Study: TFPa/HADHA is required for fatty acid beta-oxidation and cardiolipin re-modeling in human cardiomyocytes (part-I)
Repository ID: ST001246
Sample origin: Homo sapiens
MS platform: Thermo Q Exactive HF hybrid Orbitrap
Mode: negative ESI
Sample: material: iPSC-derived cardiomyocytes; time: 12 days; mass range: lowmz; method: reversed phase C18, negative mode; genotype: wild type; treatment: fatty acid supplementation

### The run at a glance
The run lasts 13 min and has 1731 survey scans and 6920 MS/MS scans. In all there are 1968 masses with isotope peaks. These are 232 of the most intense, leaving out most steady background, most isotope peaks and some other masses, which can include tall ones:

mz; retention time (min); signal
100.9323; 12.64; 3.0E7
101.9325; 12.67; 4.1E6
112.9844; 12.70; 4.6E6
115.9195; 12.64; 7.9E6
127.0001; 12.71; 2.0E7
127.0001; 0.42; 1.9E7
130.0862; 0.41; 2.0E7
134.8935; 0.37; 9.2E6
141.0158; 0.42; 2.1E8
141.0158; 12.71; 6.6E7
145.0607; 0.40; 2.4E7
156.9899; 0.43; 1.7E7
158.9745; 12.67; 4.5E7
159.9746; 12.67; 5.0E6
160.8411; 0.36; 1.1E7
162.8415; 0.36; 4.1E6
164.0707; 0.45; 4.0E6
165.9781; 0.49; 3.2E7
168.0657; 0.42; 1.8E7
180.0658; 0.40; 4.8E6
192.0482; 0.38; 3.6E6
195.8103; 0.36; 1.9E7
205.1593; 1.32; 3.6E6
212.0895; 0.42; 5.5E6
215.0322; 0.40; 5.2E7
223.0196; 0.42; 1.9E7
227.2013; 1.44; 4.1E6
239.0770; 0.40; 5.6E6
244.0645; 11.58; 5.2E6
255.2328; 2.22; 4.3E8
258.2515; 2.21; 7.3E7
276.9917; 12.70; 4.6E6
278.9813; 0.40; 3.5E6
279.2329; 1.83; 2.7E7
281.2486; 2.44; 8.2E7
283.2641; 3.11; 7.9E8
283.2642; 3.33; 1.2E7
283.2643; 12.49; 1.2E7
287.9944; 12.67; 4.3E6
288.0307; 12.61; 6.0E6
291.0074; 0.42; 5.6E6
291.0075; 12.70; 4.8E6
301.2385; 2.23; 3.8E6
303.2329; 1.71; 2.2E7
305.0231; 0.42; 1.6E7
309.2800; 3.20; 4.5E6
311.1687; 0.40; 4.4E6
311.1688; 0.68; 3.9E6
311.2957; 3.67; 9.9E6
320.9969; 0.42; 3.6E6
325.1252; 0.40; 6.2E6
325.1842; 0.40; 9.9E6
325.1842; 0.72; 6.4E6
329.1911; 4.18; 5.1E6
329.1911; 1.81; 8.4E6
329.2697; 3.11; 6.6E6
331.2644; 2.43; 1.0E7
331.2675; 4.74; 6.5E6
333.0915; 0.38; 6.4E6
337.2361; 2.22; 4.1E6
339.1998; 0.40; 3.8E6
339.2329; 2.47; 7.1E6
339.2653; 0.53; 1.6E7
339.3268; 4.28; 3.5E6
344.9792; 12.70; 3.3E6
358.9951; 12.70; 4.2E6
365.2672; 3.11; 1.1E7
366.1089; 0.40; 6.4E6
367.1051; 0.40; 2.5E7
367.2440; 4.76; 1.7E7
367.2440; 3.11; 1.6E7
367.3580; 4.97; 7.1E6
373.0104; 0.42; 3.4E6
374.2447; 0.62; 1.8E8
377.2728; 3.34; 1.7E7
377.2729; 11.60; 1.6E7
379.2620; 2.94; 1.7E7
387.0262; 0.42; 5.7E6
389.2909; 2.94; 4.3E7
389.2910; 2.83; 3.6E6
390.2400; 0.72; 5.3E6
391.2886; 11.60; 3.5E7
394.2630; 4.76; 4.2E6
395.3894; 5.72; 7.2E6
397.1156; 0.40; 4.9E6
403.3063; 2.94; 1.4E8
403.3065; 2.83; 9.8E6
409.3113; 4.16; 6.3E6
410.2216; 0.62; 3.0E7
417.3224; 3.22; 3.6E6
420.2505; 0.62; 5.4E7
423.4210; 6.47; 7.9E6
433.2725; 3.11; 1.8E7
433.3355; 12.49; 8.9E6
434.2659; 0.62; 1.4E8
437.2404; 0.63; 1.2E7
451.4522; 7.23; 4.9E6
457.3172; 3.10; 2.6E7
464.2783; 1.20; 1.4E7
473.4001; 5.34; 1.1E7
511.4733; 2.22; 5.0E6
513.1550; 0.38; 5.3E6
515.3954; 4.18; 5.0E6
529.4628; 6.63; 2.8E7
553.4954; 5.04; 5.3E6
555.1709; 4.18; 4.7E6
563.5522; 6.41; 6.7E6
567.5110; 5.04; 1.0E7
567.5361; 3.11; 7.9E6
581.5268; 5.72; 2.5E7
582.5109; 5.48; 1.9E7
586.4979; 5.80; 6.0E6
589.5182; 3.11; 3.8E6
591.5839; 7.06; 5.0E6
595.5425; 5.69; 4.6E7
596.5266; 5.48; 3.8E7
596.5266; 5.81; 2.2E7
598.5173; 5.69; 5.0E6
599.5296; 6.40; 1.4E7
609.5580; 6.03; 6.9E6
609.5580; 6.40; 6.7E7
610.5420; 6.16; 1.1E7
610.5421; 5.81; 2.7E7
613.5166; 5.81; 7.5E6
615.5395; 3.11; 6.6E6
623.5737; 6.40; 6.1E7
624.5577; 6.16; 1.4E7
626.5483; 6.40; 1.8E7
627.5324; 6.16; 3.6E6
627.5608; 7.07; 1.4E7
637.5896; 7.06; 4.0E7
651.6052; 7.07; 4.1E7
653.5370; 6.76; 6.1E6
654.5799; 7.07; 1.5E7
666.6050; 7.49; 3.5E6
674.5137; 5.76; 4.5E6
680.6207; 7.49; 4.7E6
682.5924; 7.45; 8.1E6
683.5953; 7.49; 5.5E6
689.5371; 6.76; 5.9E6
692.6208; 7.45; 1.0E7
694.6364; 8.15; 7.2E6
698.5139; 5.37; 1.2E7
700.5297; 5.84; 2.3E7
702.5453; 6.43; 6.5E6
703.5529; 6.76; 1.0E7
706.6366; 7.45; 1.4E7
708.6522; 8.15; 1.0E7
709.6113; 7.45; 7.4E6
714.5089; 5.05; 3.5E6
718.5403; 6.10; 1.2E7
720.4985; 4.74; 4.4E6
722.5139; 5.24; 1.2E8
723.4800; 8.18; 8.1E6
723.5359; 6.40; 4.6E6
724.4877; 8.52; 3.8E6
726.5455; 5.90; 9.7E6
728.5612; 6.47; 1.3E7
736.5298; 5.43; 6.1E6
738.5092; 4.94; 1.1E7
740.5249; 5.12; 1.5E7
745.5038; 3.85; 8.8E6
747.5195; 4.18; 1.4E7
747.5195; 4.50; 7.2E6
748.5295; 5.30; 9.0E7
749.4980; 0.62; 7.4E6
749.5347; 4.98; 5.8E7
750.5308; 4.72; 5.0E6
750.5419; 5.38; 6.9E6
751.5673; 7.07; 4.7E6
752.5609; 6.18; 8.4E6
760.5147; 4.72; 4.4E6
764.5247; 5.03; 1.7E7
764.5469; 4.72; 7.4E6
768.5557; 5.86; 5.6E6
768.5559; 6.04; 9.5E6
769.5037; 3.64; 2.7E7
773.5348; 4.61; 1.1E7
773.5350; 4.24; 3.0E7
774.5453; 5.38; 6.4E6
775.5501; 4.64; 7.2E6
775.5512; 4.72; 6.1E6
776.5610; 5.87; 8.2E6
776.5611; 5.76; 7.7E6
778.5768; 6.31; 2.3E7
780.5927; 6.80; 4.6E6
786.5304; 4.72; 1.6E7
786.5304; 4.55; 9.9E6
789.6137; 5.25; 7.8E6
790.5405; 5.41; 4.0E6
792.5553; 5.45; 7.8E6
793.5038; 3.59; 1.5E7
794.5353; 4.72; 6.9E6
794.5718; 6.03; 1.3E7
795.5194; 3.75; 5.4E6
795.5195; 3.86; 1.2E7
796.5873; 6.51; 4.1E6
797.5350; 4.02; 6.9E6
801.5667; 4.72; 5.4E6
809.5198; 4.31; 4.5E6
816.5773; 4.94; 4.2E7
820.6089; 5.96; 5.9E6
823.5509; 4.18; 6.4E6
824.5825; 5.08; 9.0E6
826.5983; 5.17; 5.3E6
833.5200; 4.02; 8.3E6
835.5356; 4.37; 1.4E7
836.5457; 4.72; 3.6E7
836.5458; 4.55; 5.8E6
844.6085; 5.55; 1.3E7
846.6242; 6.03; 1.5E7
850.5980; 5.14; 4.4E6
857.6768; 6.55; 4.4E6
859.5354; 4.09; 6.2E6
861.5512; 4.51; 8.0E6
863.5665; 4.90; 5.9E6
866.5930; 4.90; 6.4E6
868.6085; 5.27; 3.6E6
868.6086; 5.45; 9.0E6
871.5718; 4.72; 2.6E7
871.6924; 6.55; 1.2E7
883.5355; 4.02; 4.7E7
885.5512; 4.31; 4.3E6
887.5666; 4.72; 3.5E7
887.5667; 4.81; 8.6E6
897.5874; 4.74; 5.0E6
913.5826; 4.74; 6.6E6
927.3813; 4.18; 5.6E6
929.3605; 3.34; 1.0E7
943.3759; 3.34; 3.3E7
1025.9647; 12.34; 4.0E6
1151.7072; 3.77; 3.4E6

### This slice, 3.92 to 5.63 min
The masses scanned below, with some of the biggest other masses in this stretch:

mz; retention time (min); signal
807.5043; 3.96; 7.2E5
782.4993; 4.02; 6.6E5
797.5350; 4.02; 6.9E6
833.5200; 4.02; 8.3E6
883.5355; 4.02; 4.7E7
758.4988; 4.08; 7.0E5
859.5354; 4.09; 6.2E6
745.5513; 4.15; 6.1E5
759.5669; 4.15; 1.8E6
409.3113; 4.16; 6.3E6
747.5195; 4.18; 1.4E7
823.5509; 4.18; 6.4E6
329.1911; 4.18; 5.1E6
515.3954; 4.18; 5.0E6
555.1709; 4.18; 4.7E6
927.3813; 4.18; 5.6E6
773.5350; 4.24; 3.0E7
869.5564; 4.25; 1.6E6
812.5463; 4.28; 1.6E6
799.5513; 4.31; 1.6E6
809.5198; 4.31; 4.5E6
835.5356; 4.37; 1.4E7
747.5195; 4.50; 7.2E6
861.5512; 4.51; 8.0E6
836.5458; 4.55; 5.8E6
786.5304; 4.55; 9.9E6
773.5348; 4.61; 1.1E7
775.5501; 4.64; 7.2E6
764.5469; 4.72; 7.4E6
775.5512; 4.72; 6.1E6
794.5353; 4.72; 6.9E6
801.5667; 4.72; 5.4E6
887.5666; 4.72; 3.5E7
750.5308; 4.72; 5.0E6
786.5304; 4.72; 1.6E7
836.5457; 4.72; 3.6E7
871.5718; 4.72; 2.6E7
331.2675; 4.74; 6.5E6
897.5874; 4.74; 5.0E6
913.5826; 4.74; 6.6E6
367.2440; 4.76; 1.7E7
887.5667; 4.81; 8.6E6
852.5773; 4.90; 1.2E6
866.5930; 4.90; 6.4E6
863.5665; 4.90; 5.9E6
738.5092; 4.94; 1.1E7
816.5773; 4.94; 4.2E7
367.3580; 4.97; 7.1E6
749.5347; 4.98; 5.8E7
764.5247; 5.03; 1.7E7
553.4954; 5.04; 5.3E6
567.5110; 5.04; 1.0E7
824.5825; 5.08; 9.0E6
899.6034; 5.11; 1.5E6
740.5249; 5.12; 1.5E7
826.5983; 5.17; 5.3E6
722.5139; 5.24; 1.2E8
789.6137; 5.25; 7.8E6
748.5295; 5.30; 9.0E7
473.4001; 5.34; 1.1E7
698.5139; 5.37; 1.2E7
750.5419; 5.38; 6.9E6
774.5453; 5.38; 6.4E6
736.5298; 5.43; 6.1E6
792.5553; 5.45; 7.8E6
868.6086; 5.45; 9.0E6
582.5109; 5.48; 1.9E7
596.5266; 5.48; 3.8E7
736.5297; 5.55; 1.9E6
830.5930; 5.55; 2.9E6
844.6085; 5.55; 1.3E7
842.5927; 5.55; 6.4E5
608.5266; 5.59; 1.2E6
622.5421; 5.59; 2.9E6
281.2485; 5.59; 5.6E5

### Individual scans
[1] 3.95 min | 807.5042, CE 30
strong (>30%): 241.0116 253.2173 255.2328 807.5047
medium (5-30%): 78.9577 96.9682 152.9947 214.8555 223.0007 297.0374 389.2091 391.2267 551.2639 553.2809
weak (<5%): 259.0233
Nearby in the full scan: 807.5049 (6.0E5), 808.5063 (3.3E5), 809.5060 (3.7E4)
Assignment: Lipid: PI 16:0_16:1 (C41H77O13P, [M-H]-).

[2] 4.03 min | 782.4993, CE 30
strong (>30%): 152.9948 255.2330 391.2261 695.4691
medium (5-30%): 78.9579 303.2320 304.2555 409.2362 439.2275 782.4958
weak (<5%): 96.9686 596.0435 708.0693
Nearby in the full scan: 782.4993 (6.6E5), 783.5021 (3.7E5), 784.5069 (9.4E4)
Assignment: phosphatidylserine; PS 16:0_20:4; C42H74NO10P; [M-H]-.

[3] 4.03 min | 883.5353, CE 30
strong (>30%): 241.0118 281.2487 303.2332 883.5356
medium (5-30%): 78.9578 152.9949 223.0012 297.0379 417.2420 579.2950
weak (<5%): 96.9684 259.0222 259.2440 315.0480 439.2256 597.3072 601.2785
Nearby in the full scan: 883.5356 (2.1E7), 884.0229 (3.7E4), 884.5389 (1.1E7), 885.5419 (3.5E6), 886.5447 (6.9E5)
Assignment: Level 3: PI 18:1_20:4 | C47H81O13P | [M-H]-.

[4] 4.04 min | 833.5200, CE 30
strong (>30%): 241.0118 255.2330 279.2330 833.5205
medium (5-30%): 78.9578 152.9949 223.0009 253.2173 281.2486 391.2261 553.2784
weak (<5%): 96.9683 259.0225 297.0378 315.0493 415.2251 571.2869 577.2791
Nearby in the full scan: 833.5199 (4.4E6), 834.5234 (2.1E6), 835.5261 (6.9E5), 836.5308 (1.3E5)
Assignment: Fragments are those of a phosphatidylinositol. Mass fits PI 16:0_18:2, C43H79O13P, as [M-H]-. Chain lengths come from the fragments; sn-positions and double-bond positions are open.

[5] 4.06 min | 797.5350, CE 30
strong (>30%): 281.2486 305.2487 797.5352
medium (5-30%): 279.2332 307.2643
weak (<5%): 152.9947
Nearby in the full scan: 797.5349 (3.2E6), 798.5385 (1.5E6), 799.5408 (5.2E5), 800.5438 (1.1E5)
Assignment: Lipid: PG 18:1_20:3 (C44H79O10P, [M-H]-).

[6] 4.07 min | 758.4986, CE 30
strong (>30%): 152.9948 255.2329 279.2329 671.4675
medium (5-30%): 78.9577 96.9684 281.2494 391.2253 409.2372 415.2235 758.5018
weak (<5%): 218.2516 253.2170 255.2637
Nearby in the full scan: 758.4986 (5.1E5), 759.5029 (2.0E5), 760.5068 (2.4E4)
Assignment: PS 16:0_18:2, C40H74NO10P, [M-H]-; phosphatidylserine by its class-specific fragments.

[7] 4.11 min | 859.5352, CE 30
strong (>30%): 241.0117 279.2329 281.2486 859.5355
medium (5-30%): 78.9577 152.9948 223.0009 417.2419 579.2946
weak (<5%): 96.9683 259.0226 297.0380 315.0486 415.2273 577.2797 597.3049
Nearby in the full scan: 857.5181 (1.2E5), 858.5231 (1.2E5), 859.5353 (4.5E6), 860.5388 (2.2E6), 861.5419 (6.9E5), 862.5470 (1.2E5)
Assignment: Fragments are those of a phosphatidylinositol. Mass fits PI 18:1_18:2, C45H81O13P, as [M-H]-.

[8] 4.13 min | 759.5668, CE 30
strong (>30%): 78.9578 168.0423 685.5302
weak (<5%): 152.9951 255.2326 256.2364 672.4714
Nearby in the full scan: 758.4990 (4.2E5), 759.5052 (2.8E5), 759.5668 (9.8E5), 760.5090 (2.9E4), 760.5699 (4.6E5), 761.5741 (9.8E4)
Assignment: C41H80N2O8P-; most likely C39H77N2O6P as [M+CH3COO]-. No structure assigned.

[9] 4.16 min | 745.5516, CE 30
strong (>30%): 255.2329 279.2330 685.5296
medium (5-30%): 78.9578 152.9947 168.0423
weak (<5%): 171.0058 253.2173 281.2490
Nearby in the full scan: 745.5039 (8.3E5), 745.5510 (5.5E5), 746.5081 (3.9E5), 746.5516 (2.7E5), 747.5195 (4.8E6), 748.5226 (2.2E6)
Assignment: Comes out with scan 8, and the two masses fit one molecule, C39H77N2O6P, as [M+CH3COO]- there and [M+HCOO]- here. [M+HCOO]- of SM 34:2;O2, C39H77N2O6P. A better scan would help confirm this. The spectrum may be mixed.

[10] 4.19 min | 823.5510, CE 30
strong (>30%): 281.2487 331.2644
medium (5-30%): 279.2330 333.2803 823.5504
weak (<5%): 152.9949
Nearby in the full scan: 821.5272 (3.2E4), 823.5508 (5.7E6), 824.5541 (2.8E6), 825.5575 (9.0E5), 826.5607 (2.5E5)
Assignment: [M-H]- of PG 18:1_22:4, C46H81O10P (rule-based lipid annotation).

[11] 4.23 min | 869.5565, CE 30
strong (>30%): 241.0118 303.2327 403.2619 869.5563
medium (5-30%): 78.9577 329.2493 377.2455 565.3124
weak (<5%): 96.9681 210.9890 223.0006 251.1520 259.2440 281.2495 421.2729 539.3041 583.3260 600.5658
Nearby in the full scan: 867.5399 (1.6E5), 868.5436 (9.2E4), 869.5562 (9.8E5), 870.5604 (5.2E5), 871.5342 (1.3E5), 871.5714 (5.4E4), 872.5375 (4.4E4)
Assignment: Composition C47H82O12P-; not identified further.

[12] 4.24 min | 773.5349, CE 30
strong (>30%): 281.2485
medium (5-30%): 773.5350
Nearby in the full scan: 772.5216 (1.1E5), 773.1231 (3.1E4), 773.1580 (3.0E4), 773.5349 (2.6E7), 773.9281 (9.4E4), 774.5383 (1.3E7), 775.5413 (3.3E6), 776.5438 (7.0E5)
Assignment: C42H78O10P-; most likely C42H79O10P as [M-H]-. No structure assigned.

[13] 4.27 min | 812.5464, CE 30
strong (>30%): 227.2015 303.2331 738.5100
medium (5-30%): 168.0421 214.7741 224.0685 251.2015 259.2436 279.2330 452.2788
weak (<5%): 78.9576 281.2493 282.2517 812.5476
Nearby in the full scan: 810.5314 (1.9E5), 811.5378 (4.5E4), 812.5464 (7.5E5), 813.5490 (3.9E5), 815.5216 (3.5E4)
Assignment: phosphatidylcholine; PC 14:0_20:4; C42H76NO8P; [M+CH3COO]-. Double-bond positions are not determined.

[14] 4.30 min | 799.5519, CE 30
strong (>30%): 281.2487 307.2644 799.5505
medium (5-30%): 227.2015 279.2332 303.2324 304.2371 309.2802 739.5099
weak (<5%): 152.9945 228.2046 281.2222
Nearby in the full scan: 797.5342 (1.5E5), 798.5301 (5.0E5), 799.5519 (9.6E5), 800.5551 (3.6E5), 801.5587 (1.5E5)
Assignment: Lipid: PG 18:1_20:2 (C44H81O10P, [M-H]-).

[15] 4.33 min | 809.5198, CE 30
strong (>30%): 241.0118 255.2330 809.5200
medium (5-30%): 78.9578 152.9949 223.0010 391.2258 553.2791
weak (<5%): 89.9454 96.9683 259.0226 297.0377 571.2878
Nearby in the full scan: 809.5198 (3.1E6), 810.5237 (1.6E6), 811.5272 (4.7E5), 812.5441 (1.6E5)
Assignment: [M-H]- of PI 16:0_16:0, C41H79O13P (rule-based lipid annotation).

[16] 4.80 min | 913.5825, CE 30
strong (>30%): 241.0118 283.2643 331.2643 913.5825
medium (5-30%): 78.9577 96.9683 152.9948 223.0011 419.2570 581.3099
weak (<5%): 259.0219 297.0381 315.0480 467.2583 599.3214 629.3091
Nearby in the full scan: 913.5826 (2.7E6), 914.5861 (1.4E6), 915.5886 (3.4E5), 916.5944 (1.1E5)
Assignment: Fragments are those of a phosphatidylinositol. Mass fits PI 18:0_22:4, C49H87O13P, as [M-H]-.

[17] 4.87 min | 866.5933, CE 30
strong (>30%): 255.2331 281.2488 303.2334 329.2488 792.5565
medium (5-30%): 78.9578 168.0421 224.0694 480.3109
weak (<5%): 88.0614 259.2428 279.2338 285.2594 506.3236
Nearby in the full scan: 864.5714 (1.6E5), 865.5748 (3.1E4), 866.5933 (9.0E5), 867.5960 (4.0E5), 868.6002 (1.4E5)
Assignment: Level 3: PC 38:5 | C46H82NO8P | [M+CH3COO]-.

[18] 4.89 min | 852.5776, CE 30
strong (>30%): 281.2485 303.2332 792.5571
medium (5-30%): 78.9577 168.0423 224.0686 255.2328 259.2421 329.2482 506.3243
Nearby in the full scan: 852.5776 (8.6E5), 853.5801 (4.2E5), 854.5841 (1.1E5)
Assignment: Appears at about the same time as scan 17, and together they fit one molecule, C46H82NO8P, as [M+CH3COO]- there and [M+HCOO]- here. Fragments are those of a phosphatidylcholine. Mass fits PC 18:1_20:4, C46H82NO8P, as [M+HCOO]-.

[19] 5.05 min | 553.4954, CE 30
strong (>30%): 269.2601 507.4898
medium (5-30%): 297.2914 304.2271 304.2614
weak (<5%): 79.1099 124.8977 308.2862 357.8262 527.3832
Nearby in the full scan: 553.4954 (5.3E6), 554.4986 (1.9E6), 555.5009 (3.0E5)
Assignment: Composition C33H65N2O4-; not identified further.

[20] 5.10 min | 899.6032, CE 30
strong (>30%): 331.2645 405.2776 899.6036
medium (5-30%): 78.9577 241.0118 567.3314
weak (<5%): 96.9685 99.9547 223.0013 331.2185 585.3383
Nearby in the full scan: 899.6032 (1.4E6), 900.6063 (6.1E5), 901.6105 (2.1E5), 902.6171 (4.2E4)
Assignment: Composition C49H88O12P-; not identified further.

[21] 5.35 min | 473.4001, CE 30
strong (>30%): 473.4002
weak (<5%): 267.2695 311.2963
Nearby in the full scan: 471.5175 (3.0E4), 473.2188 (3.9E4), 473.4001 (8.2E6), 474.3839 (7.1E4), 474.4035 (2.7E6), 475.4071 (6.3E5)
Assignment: C31H53O3-; most likely C31H54O3 as [M-H]-. No structure assigned.
Ranked candidates for C31H54O3 [M-H]-:
- octadecyl 3-(3-tert-butyl-4-hydroxyphenyl)propanoate, CCCCCCCCCCCCCCCCCCOC(=O)CCc1ccc(O)c(C(C)(C)C)c1, p=24%
- CCCCCCCCCCCCCCCCCOC(=O)CCc1cc(C)c(O)c(C(C)(C)C)c1, p=3%
- octadecyl 3-(2-tert-butyl-4-hydroxyphenyl)propanoate, CCCCCCCCCCCCCCCCCCOC(=O)CCc1ccc(O)cc1C(C)(C)C, p=3%
- other, p=70%

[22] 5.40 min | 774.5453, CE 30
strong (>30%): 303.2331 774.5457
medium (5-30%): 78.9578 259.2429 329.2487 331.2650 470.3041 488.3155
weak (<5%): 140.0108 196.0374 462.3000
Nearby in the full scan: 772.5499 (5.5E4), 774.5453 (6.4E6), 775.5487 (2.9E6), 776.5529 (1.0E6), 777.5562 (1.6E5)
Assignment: C45H77NO7P-; most likely C45H78NO7P as [M-H]-. No structure assigned.

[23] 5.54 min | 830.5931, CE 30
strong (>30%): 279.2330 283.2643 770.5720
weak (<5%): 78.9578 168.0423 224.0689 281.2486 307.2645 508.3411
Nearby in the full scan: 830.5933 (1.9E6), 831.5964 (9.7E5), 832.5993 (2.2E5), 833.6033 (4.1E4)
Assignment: Fragments are those of a phosphatidylcholine. Mass fits PC 18:0_18:2, C44H84NO8P, as [M+HCOO]-.

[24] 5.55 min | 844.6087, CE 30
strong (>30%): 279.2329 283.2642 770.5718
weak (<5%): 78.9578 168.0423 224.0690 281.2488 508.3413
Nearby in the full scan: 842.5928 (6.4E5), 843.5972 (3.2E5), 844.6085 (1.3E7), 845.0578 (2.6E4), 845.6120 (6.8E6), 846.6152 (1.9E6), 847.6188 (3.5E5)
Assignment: Comes out with scan 23, and together they fit one molecule, C44H84NO8P, as [M+HCOO]- there and [M+CH3COO]- here. The fragments point to phosphatidylcholine: PC 18:0_18:2, C44H84NO8P, [M+CH3COO]-.

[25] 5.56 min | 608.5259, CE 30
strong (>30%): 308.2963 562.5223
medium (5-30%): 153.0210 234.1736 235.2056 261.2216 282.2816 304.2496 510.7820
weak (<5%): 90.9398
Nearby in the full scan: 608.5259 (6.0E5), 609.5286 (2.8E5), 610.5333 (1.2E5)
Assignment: Composition C37H70NO5-; not identified further.

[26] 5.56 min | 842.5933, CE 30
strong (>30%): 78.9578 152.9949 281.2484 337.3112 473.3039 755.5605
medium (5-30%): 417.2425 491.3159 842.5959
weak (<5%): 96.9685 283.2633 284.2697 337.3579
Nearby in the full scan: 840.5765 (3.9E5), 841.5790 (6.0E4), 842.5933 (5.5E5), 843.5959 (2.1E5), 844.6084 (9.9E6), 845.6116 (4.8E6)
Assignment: Fragments are those of a phosphatidylserine. Mass fits PS 18:1_22:1, C46H86NO10P, as [M-H]-.

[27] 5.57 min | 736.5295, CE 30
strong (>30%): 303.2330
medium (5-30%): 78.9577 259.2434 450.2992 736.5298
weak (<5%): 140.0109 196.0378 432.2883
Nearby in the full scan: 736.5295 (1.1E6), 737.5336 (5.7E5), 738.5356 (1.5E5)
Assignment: Tentative composition C42H75NO7P-.

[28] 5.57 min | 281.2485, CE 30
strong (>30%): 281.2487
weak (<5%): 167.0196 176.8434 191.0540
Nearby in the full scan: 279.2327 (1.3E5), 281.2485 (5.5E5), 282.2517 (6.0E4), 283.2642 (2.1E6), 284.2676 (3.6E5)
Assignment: Composition C18H33O2-; not identified further. May be an in-source fragment.

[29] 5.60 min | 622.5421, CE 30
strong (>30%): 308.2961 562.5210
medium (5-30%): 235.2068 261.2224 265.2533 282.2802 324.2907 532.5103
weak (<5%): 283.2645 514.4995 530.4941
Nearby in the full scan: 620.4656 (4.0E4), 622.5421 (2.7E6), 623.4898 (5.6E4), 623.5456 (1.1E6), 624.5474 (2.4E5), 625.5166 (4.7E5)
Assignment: A weak lead: Cer 36:2;O2, C36H69NO3, [M+CH3COO]-.

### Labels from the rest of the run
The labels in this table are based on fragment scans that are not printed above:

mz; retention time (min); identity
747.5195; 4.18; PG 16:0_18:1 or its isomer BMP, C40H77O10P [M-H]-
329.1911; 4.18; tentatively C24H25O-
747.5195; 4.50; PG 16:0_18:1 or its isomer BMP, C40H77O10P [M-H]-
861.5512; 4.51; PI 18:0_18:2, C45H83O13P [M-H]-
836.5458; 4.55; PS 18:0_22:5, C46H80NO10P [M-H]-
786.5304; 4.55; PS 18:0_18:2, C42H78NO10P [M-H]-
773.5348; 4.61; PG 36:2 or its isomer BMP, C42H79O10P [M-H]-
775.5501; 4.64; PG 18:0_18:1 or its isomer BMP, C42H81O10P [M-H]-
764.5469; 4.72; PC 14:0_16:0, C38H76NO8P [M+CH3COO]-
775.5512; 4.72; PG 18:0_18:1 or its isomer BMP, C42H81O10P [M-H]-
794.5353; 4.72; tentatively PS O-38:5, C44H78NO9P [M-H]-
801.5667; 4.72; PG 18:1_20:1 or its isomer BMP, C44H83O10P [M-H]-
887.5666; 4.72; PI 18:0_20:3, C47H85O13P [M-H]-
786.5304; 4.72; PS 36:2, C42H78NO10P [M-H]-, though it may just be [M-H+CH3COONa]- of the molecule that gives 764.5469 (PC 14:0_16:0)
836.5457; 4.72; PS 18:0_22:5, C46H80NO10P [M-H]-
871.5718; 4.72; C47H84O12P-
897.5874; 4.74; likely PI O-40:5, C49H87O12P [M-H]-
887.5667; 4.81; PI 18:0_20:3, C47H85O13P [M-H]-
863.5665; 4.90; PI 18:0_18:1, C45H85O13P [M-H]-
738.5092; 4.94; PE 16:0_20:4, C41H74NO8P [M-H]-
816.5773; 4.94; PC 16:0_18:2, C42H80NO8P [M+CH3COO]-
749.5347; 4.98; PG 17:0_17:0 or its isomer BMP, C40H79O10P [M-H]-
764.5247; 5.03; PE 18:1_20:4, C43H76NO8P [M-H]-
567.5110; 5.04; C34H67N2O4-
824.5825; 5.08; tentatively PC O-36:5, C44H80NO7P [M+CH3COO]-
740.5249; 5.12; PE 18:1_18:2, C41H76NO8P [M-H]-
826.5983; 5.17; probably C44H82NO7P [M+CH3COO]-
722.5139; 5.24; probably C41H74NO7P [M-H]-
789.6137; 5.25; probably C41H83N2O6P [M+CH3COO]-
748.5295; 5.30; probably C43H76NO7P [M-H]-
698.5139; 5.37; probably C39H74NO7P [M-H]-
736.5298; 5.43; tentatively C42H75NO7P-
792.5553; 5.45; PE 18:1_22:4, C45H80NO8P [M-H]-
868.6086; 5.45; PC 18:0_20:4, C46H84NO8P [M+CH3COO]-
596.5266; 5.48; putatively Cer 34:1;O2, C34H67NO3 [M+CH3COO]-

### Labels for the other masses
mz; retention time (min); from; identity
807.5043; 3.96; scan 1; PI 16:0_16:1, C41H77O13P [M-H]-
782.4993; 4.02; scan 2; PS 16:0_20:4, C42H74NO10P [M-H]-
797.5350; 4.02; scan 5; PG 18:1_20:3 or its isomer BMP, C44H79O10P [M-H]-
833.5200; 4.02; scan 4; PI 16:0_18:2, C43H79O13P [M-H]-
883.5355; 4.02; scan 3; PI 18:1_20:4, C47H81O13P [M-H]-
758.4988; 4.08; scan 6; PS 16:0_18:2, C40H74NO10P [M-H]-
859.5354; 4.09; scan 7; PI 18:1_18:2, C45H81O13P [M-H]-
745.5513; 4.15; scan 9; likely SM 34:2;O2, C39H77N2O6P [M+HCOO]- (the spectrum may be mixed)
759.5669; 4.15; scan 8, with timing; probably [M+CH3COO]- of the molecule that gives 745.5513 (likely SM 34:2;O2)
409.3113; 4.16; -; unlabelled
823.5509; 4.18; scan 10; PG 18:1_22:4 or its isomer BMP, C46H81O10P [M-H]-
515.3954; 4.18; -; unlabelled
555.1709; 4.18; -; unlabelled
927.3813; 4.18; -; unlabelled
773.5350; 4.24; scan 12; probably C42H79O10P [M-H]-
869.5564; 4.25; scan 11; C47H82O12P-
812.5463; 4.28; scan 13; PC 14:0_20:4, C42H76NO8P [M+CH3COO]-
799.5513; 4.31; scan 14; PG 18:1_20:2 or its isomer BMP, C44H81O10P [M-H]-
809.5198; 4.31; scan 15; PI 16:0_16:0, C41H79O13P [M-H]-
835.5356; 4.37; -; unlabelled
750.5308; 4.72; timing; probably [M+HCOO]- of the molecule that gives 764.5469 (PC 14:0_16:0)
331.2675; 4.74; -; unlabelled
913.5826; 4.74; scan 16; PI 18:0_22:4, C49H87O13P [M-H]-
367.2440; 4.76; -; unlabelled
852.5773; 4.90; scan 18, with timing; probably [M+HCOO]- of the molecule that gives 866.5930 (PC 38:5)
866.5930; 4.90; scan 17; PC 38:5, C46H82NO8P [M+CH3COO]-
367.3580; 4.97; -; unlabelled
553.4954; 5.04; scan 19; C33H65N2O4-
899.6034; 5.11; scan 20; C49H88O12P-
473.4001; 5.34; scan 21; probably C31H54O3 [M-H]-
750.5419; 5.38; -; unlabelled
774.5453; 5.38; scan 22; probably C45H78NO7P [M-H]-
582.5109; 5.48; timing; probably [M+HCOO]- of the molecule that gives 596.5266 (putatively Cer 34:1;O2)
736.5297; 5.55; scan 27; tentatively C42H75NO7P-
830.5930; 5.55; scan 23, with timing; probably [M+HCOO]- of the molecule that gives 844.6085 (PC 18:0_18:2)
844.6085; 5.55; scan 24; PC 18:0_18:2, C44H84NO8P [M+CH3COO]-
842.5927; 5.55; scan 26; PS 18:1_22:1, C46H86NO10P [M-H]-
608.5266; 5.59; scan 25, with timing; probably [M+HCOO]- of the molecule that gives 622.5421 (tentatively Cer 36:2;O2)
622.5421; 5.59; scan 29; tentatively Cer 36:2;O2, C36H69NO3 [M+CH3COO]-
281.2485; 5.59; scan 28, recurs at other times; probably C18H33O2- (perhaps background, or a peak's tail)

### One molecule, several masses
- At 4.15 min, 2 masses probably come from one molecule, likely SM 34:2;O2 (C39H77N2O6P): 745.5513 [M+HCOO]- and 759.5669 [M+CH3COO]-.
- At 4.72 min, 2 masses probably come from one molecule, PC 14:0_16:0 (C38H76NO8P): 764.5469 [M+CH3COO]- and 750.5308 [M+HCOO]-.
- At 4.90 min, 2 masses probably come from one molecule, PC 38:5 (C46H82NO8P): 866.5930 [M+CH3COO]- and 852.5773 [M+HCOO]-.
- At 5.48 min, 2 masses probably come from one molecule, putatively Cer 34:1;O2 (C34H67NO3): 596.5266 [M+CH3COO]- and 582.5109 [M+HCOO]-.
- At 5.55 min, 2 masses probably come from one molecule, PC 18:0_18:2 (C44H84NO8P): 844.6085 [M+CH3COO]- and 830.5930 [M+HCOO]-.
- At 5.59 min, 2 masses probably come from one molecule, tentatively Cer 36:2;O2 (C36H69NO3): 622.5421 [M+CH3COO]- and 608.5266 [M+HCOO]-.